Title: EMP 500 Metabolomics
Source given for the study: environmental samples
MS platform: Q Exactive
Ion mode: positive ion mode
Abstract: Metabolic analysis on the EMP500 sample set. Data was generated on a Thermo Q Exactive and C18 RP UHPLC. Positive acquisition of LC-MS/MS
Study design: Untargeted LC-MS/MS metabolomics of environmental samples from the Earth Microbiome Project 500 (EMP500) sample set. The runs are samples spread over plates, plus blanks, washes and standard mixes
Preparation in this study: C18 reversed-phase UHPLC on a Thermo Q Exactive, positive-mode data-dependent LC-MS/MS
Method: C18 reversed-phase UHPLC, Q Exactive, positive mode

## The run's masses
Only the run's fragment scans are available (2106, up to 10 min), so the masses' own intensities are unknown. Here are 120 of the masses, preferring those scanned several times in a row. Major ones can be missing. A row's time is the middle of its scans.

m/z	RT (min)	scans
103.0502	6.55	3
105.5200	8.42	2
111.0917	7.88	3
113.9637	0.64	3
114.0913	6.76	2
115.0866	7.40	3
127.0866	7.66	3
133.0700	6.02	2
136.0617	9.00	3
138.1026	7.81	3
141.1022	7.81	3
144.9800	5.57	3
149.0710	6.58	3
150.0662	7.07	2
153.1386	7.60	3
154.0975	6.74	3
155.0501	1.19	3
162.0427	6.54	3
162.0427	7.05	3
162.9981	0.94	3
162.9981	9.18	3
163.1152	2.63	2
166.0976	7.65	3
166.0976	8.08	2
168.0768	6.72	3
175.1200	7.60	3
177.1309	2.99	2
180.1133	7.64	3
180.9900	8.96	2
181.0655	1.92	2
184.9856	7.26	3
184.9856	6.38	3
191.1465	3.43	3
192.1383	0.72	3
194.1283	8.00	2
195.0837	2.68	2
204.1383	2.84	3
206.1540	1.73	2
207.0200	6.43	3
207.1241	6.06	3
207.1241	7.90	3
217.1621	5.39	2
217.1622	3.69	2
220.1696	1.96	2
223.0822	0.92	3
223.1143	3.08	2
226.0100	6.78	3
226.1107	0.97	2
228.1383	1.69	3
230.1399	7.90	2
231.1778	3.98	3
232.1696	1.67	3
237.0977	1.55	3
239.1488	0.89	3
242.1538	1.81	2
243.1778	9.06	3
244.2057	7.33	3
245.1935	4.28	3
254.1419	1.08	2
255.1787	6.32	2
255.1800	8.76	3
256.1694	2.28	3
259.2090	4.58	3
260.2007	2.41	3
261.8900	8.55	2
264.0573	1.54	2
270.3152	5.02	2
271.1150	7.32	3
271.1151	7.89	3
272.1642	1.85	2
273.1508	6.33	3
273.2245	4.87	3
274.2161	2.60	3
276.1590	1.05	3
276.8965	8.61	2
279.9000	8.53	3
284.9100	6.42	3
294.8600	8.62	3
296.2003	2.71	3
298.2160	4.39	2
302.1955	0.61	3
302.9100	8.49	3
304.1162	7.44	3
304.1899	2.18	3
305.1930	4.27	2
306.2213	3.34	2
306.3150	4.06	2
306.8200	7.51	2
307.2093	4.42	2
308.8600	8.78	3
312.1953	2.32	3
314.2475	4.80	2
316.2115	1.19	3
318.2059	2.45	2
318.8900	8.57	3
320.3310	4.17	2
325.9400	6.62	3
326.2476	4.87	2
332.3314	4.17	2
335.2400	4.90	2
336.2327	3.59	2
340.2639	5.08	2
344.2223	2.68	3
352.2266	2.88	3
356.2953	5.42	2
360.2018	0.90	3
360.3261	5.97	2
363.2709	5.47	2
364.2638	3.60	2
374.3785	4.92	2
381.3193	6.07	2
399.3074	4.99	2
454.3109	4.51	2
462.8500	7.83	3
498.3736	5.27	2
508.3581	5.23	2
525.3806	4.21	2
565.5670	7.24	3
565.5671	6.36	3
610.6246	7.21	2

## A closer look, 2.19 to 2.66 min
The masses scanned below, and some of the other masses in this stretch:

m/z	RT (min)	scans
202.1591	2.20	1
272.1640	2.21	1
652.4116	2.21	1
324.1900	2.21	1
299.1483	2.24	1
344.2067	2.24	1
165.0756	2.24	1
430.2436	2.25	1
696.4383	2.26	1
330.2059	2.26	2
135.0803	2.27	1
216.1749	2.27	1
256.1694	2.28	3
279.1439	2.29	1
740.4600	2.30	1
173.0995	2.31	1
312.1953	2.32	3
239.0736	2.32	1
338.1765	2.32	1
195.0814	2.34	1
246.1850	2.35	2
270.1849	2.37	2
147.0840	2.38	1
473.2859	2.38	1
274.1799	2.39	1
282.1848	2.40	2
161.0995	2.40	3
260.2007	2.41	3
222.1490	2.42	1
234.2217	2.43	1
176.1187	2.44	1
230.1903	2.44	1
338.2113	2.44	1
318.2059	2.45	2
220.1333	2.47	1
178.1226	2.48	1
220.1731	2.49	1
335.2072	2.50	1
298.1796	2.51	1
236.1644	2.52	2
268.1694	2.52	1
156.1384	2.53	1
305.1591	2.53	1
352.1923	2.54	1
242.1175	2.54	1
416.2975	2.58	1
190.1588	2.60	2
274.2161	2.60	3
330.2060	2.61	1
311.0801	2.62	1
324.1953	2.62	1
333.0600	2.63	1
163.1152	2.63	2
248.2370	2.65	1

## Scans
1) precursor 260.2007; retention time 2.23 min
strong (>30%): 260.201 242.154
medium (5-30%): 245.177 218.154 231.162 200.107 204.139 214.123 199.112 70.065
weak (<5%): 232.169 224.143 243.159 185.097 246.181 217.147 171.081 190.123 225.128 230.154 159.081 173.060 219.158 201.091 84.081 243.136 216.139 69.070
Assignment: C17H26NO+; most likely C17H25NO as [M+H]+. No structure assigned.
Peak formulas, by exact mass:
  70.065 C4H8N+
  84.081 C5H10N+
  159.081 C11H11O+
  190.123 C12H16NO+ (loss of C5H10)
  204.139 C13H18NO+ (loss of C4H8)
  218.154 C14H20NO+ (loss of C3H6)
  230.154 C15H20NO+ (loss of C2H6)
  231.162 C15H21NO+•
  232.169 C15H22NO+ (loss of C2H4)
  245.177 C16H23NO+•
  260.201 precursor

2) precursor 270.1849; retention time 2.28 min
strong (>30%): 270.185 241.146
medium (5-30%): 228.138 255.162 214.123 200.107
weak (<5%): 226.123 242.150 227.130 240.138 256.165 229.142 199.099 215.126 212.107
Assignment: C18H24NO+; most likely C18H23NO as [M+H]+. No structure assigned.
Peak formulas, by exact mass:
  200.107 C13H14NO+ (loss of C5H10)
  214.123 C14H16NO+ (loss of C4H8)
  226.123 C15H16NO+ (loss of C3H8)
  228.138 C15H18NO+ (loss of C3H6)
  240.138 C16H18NO+ (loss of C2H6)
  241.146 C16H19NO+•
  255.162 C17H21NO+•
  270.185 precursor

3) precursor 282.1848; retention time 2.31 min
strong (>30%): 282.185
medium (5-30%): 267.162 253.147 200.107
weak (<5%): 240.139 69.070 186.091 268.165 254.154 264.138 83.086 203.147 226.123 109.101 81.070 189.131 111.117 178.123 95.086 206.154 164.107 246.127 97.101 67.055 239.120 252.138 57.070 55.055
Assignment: The ion is C19H24NO+.
Peak formulas, by exact mass:
  57.070 C4H9+
  67.055 C5H7+
  69.070 C5H9+
  81.070 C6H9+
  83.086 C6H11+
  95.086 C7H11+
  97.101 C7H13+
  109.101 C8H13+
  111.117 C8H15+
  164.107 C10H14NO+
  178.123 C11H16NO+
  186.091 C12H12NO+ (loss of C7H12)
  200.107 C13H14NO+ (loss of C6H10)
  206.154 C13H20NO+ (loss of C6H4)
  226.123 C15H16NO+ (loss of C4H8)
  240.139 C16H18NO+ (loss of C3H6)
  252.138 C17H18NO+ (loss of C2H6)
  253.147 C17H19NO+•
  254.154 C17H20NO+ (loss of C2H4)
  267.162 C18H21NO+•
  282.185 precursor

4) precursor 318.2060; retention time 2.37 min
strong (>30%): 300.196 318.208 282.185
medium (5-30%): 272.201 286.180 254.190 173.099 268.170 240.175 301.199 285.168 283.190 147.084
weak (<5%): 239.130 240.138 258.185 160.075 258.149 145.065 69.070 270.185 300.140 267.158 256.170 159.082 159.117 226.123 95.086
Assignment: The ion is C19H28NO3+.
Peak formulas, by exact mass:
  240.138 C16H18NO+
  240.175 C17H22N+ (loss of C2H6O3)
  254.190 C18H24N+ (loss of CH2O2 + H2O)
  258.185 C17H24NO+ (loss of C2H4O2)
  268.170 C18H22NO+
  272.201 C18H26NO+ (loss of CH2O2)
  282.185 C19H24NO+ (loss of 2 H2O)
  286.180 C18H24NO2+ (loss of CH4O)
  300.196 C19H26NO2+ (loss of H2O)
  318.208 precursor

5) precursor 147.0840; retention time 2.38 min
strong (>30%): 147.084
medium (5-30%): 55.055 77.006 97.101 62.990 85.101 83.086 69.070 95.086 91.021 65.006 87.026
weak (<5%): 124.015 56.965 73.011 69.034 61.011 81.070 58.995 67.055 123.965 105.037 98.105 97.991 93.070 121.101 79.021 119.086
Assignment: C7H15OS+; most likely C7H14OS as [M+H]+. No structure assigned.
Peak formulas, by exact mass:
  55.055 C4H7+ (loss of C3H8OS)
  58.995 C2H3S+ (loss of C5H12O)
  61.011 C2H5S+ (loss of C5H10O)
  62.990 CH3OS+ (loss of C6H12)
  65.006 CH5OS+ (loss of C6H10)
  67.055 C5H7+
  69.034 C4H5O+
  69.070 C5H9+ (loss of C2H6OS)
  73.011 C3H5S+ (loss of C4H10O)
  77.006 C2H5OS+ (loss of C5H10)
  81.070 C6H9+
  83.086 C6H11+ (loss of CH4OS)
  85.101 C6H13+ (loss of CH2OS)
  87.026 C4H7S+ (loss of C3H8O)
  91.021 C3H7OS+ (loss of C4H8)
  95.086 C7H11+
  97.101 C7H13+ (loss of H2OS)
  105.037 C4H9OS+ (loss of C3H6)
  147.084 precursor

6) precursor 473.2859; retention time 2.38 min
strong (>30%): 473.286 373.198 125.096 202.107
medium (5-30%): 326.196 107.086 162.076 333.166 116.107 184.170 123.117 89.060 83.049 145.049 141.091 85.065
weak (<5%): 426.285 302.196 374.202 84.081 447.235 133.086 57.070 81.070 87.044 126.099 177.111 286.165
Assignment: Small ions: 123.117 C9H15+, 107.086 C8H11+, 89.060 C4H9O2+, 84.081 C5H10N+, 57.070 C4H9+. Tentative formulas, best first: C23H41N2O8+, score 0.26. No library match.

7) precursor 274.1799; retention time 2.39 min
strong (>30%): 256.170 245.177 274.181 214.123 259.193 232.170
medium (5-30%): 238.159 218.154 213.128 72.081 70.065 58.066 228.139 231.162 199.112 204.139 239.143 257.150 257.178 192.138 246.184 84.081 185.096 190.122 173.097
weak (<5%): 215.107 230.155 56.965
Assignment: C17H24NO2+; most likely C17H23NO2 as [M+H]+. No structure assigned.
Peak formulas, by exact mass:
  58.066 C3H8N+
  70.065 C4H8N+
  72.081 C4H10N+
  84.081 C5H10N+
  173.097 C12H13O+
  185.096 C13H13O+ (loss of C4H11NO)
  190.122 C12H16NO+ (loss of C5H8O)
  192.138 C12H18NO+ (loss of C5H6O)
  199.112 C14H15O+ (loss of C3H9NO)
  204.139 C13H18NO+ (loss of C4H6O)
  213.128 C15H17O+ (loss of C2H7NO)
  214.123 C14H16NO+ (loss of C3H8O)
  215.107 C14H15O2+ (loss of C3H9N)
  218.154 C14H20NO+ (loss of C3H4O)
  228.139 C15H18NO+ (loss of C2H6O)
  230.155 C15H20NO+ (loss of C2H4O)
  231.162 C15H21NO+•
  232.170 C15H22NO+ (loss of C2H2O)
  238.159 C17H20N+ (loss of 2 H2O)
  239.143 C17H19O+ (loss of H2O + NH3)
  245.177 C16H23NO+•
  256.170 C17H22NO+ (loss of H2O)
  274.181 precursor

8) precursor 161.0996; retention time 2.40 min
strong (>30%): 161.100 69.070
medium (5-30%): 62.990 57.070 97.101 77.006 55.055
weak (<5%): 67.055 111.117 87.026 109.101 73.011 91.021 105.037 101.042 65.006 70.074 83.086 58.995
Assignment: C8H17OS+; most likely C8H16OS as [M+H]+. No structure assigned.
Possible structures for C8H16OS [M+H]+ (probability):
  1-sulfinyloctane, CCCCCCCC=S=O: 22%
  3-butyl-1-oxido-2,3,4,5-tetrahydrothiophen-1-ium, CCCCC1CC[S+]([O-])C1: 4%
  2,4,6-trimethylthiane 1-oxide, CC1CC(C)S(=O)C(C)C1: 4%
  none of these: 70%
Peak formulas, by exact mass:
  55.055 C4H7+
  57.070 C4H9+
  62.990 CH3OS+ (loss of C7H14)
  67.055 C5H7+
  69.070 C5H9+ (loss of C3H8OS)
  73.011 C3H5S+ (loss of C5H12O)
  77.006 C2H5OS+ (loss of C6H12)
  87.026 C4H7S+ (loss of C4H10O)
  91.021 C3H7OS+ (loss of C5H10)
  97.101 C7H13+ (loss of CH4OS)
  101.042 C5H9S+ (loss of C3H8O)
  105.037 C4H9OS+ (loss of C4H8)
  109.101 C8H13+
  111.117 C8H15+ (loss of H2OS)
  161.100 precursor

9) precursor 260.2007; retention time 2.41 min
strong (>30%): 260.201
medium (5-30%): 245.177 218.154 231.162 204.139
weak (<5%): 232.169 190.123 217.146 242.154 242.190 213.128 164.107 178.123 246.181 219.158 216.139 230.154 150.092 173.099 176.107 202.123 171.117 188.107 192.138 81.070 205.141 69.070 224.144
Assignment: The ion is C17H26NO+.
Peak formulas, by exact mass:
  81.070 C6H9+
  150.092 C9H12NO+
  164.107 C10H14NO+ (loss of C7H12)
  171.117 C13H15+ (loss of C4H11NO)
  176.107 C11H14NO+ (loss of C6H12)
  178.123 C11H16NO+ (loss of C6H10)
  188.107 C12H14NO+ (loss of C5H12)
  190.123 C12H16NO+ (loss of C5H10)
  192.138 C12H18NO+ (loss of C5H8)
  202.123 C13H16NO+ (loss of C4H10)
  204.139 C13H18NO+ (loss of C4H8)
  216.139 C14H18NO+ (loss of C3H8)
  217.146 C14H19NO+•
  218.154 C14H20NO+ (loss of C3H6)
  230.154 C15H20NO+ (loss of C2H6)
  231.162 C15H21NO+•
  232.169 C15H22NO+ (loss of C2H4)
  242.190 C17H24N+ (loss of H2O)
  245.177 C16H23NO+•
  260.201 precursor

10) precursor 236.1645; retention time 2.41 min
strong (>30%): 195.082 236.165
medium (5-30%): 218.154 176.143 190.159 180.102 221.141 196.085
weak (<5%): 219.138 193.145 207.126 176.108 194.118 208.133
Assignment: The ion is C14H22NO2+.

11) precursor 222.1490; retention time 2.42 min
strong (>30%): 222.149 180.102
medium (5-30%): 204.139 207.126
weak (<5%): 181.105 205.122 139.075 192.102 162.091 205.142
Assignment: The ion is C13H20NO2+.
Peak formulas, by exact mass:
  180.102 C10H14NO2+ (loss of C3H6)
  204.139 C13H18NO+ (loss of H2O)
  205.122 C13H17O2+ (loss of NH3)
  207.126 C12H17NO2+•
  222.149 precursor

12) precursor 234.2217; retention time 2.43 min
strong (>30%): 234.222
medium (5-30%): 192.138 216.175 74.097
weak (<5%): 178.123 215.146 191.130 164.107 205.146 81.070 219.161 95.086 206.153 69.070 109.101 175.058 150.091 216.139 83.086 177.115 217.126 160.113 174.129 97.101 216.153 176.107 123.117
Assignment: Tentative composition C16H28N+.

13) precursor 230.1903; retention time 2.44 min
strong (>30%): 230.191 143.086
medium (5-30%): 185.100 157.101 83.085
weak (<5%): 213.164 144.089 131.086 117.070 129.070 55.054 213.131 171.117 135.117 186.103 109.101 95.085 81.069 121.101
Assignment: The ion is C16H24N+.
Peak formulas, by exact mass:
  83.085 C6H11+
  117.070 C9H9+
  129.070 C10H9+
  131.086 C10H11+ (loss of C6H13N)
  143.086 C11H11+ (loss of C5H13N)
  157.101 C12H13+ (loss of C4H11N)
  213.164 C16H21+ (loss of NH3)
  230.191 precursor

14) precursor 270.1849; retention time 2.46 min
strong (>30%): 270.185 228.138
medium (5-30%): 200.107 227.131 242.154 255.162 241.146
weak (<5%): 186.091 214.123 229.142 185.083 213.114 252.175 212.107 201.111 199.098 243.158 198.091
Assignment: The ion is C18H24NO+.
Peak formulas, by exact mass:
  186.091 C12H12NO+ (loss of C6H12)
  200.107 C13H14NO+ (loss of C5H10)
  212.107 C14H14NO+ (loss of C4H10)
  214.123 C14H16NO+ (loss of C4H8)
  227.131 C15H17NO+•
  228.138 C15H18NO+ (loss of C3H6)
  241.146 C16H19NO+•
  242.154 C16H20NO+ (loss of C2H4)
  252.175 C18H22N+ (loss of H2O)
  255.162 C17H21NO+•
  270.185 precursor

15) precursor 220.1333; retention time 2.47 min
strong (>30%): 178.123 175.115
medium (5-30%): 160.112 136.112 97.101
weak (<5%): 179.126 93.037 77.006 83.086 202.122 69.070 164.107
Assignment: C13H18NO2+; most likely C13H17NO2 as [M+H]+. No structure assigned.
Peak formulas, by exact mass:
  97.101 C7H13+
  136.112 C9H14N+ (loss of C4H4O2)
  160.112 C11H14N+ (loss of C2H4O2)
  178.123 C11H16NO+ (loss of C2H2O)

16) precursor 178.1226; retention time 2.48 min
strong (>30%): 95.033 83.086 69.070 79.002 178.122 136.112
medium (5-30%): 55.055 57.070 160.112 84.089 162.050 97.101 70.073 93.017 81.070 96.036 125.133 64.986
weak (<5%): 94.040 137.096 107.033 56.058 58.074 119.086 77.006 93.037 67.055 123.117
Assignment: C11H16NO+; most likely C11H15NO as [M+H]+. No structure assigned.
Peak formulas, by exact mass:
  55.055 C4H7+
  57.070 C4H9+
  69.070 C5H9+
  81.070 C6H9+ (loss of C5H7NO)
  83.086 C6H11+ (loss of C5H5NO)
  97.101 C7H13+ (loss of C4H3NO)
  136.112 C9H14N+ (loss of C2H2O)
  137.096 C9H13O+ (loss of C2H3N)
  160.112 C11H14N+ (loss of H2O)
  178.122 precursor

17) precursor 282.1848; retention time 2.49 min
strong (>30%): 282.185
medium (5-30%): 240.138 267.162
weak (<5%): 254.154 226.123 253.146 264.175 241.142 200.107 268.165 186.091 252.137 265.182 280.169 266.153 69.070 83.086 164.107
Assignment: C19H24NO+; most likely C19H23NO as [M+H]+. No structure assigned.
Peak formulas, by exact mass:
  186.091 C12H12NO+ (loss of C7H12)
  200.107 C13H14NO+ (loss of C6H10)
  226.123 C15H16NO+ (loss of C4H8)
  240.138 C16H18NO+ (loss of C3H6)
  253.146 C17H19NO+•
  254.154 C17H20NO+ (loss of C2H4)
  264.175 C19H22N+ (loss of H2O)
  267.162 C18H21NO+•
  282.185 precursor

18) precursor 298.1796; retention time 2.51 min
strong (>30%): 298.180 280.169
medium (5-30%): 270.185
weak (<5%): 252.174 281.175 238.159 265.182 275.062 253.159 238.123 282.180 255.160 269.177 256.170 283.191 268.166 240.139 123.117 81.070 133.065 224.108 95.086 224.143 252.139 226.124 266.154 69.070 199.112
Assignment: C19H24NO2+; most likely C19H23NO2 as [M+H]+. No structure assigned.
Peak formulas, by exact mass:
  81.070 C6H9+
  123.117 C9H15+
  238.123 C16H16NO+ (loss of C3H8O)
  238.159 C17H20N+ (loss of C2H4O2)
  240.139 C16H18NO+ (loss of C3H6O)
  252.174 C18H22N+ (loss of CH2O2)
  253.159 C18H21O+ (loss of CH3NO)
  256.170 C17H22NO+ (loss of C2H2O)
  270.185 C18H24NO+ (loss of CO)
  280.169 C19H22NO+ (loss of H2O)
  298.180 precursor

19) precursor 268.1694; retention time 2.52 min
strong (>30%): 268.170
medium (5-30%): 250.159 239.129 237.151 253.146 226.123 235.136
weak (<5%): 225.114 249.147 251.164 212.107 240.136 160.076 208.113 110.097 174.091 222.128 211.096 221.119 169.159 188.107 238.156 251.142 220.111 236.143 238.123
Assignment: The ion is C18H22NO+.
Peak formulas, by exact mass:
  110.097 C7H12N+
  160.076 C10H10NO+
  208.113 C15H14N+ (loss of C3H8O)
  212.107 C14H14NO+ (loss of C4H8)
  225.114 C15H15NO+•
  226.123 C15H16NO+ (loss of C3H6)
  235.136 C17H17N+•
  237.151 C17H19N+•
  250.159 C18H20N+ (loss of H2O)
  253.146 C17H19NO+•
  268.170 precursor

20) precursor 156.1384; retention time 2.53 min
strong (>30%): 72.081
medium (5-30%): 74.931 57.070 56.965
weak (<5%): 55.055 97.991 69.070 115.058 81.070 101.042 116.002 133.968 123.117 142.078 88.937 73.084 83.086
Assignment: The ion is C9H18NO+.
Possible structures (probability):
  Imagabalin, CCCC(C)CC(N)CC(=O)O as [M+H-H2O]+: 25%
  3-methyl-N-(2-methylprop-2-enyl)butanamide, C=C(C)CNC(=O)CC(C)C as [M+H]+: 5%
  none of these: 70%
Peak formulas, by exact mass:
  55.055 C4H7+
  57.070 C4H9+ (loss of C5H9NO)
  69.070 C5H9+ (loss of C4H9NO)
  72.081 C4H10N+ (loss of C5H8O)

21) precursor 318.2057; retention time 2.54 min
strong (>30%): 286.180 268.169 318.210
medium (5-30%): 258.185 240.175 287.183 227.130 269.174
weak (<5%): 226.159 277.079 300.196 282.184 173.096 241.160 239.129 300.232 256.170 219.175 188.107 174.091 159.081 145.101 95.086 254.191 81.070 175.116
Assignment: The ion is C19H28NO3+.
Peak formulas, by exact mass:
  226.159 C16H20N+ (loss of C3H8O3)
  240.175 C17H22N+ (loss of C2H6O3)
  258.185 C17H24NO+ (loss of C2H4O2)
  268.169 C18H22NO+
  286.180 C18H24NO2+ (loss of CH4O)
  318.210 precursor

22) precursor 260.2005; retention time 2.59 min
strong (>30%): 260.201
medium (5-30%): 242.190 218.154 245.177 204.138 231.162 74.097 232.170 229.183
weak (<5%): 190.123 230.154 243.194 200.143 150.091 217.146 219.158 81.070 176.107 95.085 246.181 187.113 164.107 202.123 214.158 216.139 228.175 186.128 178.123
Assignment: The ion is C17H26NO+.
Peak formulas, by exact mass:
  74.097 C4H12N+
  81.070 C6H9+
  95.085 C7H11+
  150.091 C9H12NO+
  164.107 C10H14NO+ (loss of C7H12)
  176.107 C11H14NO+ (loss of C6H12)
  178.123 C11H16NO+ (loss of C6H10)
  186.128 C13H16N+ (loss of C4H10O)
  190.123 C12H16NO+ (loss of C5H10)
  200.143 C14H18N+ (loss of C3H8O)
  202.123 C13H16NO+ (loss of C4H10)
  204.138 C13H18NO+ (loss of C4H8)
  214.158 C15H20N+ (loss of C2H6O)
  216.139 C14H18NO+ (loss of C3H8)
  218.154 C14H20NO+ (loss of C3H6)
  228.175 C16H22N+ (loss of CH4O)
  229.183 C16H23N+•
  230.154 C15H20NO+ (loss of C2H6)
  231.162 C15H21NO+•
  232.170 C15H22NO+ (loss of C2H4)
  242.190 C17H24N+ (loss of H2O)
  245.177 C16H23NO+•
  260.201 precursor

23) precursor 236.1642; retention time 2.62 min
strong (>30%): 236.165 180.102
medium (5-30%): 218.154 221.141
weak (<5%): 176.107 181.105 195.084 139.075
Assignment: The ion is C14H22NO2+.
Peak formulas, by exact mass:
  176.107 C11H14NO+ (loss of C3H8O)
  180.102 C10H14NO2+ (loss of C4H8)
  218.154 C14H20NO+ (loss of H2O)
  236.165 precursor

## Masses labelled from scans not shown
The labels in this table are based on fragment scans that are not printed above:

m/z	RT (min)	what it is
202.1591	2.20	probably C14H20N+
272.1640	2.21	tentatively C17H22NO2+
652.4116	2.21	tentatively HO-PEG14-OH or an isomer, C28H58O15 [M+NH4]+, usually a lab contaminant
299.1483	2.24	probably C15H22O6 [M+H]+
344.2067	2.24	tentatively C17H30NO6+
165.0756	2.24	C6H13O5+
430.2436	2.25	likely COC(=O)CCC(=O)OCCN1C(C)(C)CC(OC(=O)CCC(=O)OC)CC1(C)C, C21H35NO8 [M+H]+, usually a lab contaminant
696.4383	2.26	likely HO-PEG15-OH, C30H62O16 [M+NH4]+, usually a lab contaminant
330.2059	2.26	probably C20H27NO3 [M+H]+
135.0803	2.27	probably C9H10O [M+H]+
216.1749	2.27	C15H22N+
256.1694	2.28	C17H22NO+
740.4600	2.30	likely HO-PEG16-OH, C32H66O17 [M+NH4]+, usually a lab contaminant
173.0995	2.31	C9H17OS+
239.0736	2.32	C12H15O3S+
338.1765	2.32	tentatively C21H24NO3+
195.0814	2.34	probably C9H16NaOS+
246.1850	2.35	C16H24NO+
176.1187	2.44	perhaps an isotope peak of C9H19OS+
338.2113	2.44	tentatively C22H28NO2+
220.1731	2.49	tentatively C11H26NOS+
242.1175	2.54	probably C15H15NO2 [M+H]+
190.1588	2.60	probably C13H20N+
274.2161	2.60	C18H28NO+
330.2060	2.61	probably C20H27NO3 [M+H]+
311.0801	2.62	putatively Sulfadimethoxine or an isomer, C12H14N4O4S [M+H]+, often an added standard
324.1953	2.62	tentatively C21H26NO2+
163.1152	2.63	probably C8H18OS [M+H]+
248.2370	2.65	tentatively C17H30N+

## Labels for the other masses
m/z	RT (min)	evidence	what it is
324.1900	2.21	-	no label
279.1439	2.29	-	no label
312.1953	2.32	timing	probably [M+H-H2O]+ of the molecule that gives 330.2059 (C20H27NO3)
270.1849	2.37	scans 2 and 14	probably C18H23NO [M+H]+
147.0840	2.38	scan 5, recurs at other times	probably C7H14OS [M+H]+ (perhaps background, or a peak's tail)
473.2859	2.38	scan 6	no label
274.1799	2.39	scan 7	probably C17H23NO2 [M+H]+
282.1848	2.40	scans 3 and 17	probably C19H23NO [M+H]+
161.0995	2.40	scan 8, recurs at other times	probably C8H16OS [M+H]+ (perhaps background, or a peak's tail)
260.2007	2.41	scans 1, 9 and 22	probably C17H25NO [M+H]+
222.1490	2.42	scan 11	C13H20NO2+
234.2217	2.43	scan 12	tentatively C16H28N+
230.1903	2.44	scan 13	C16H24N+
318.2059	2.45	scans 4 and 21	C19H28NO3+
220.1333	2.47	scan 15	probably C13H17NO2 [M+H]+
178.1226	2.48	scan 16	probably C11H15NO [M+H]+
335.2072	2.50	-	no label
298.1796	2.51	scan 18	probably C19H23NO2 [M+H]+
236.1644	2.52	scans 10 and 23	probably C14H22NO2+
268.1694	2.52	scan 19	C18H22NO+
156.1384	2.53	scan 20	C9H18NO+
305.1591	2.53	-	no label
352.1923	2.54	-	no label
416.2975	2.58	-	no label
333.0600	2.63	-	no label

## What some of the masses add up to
- At 2.26 min, 2 masses probably come from one molecule, C20H27NO3: 330.2059 [M+H]+ and 312.1953 [M+H-H2O]+.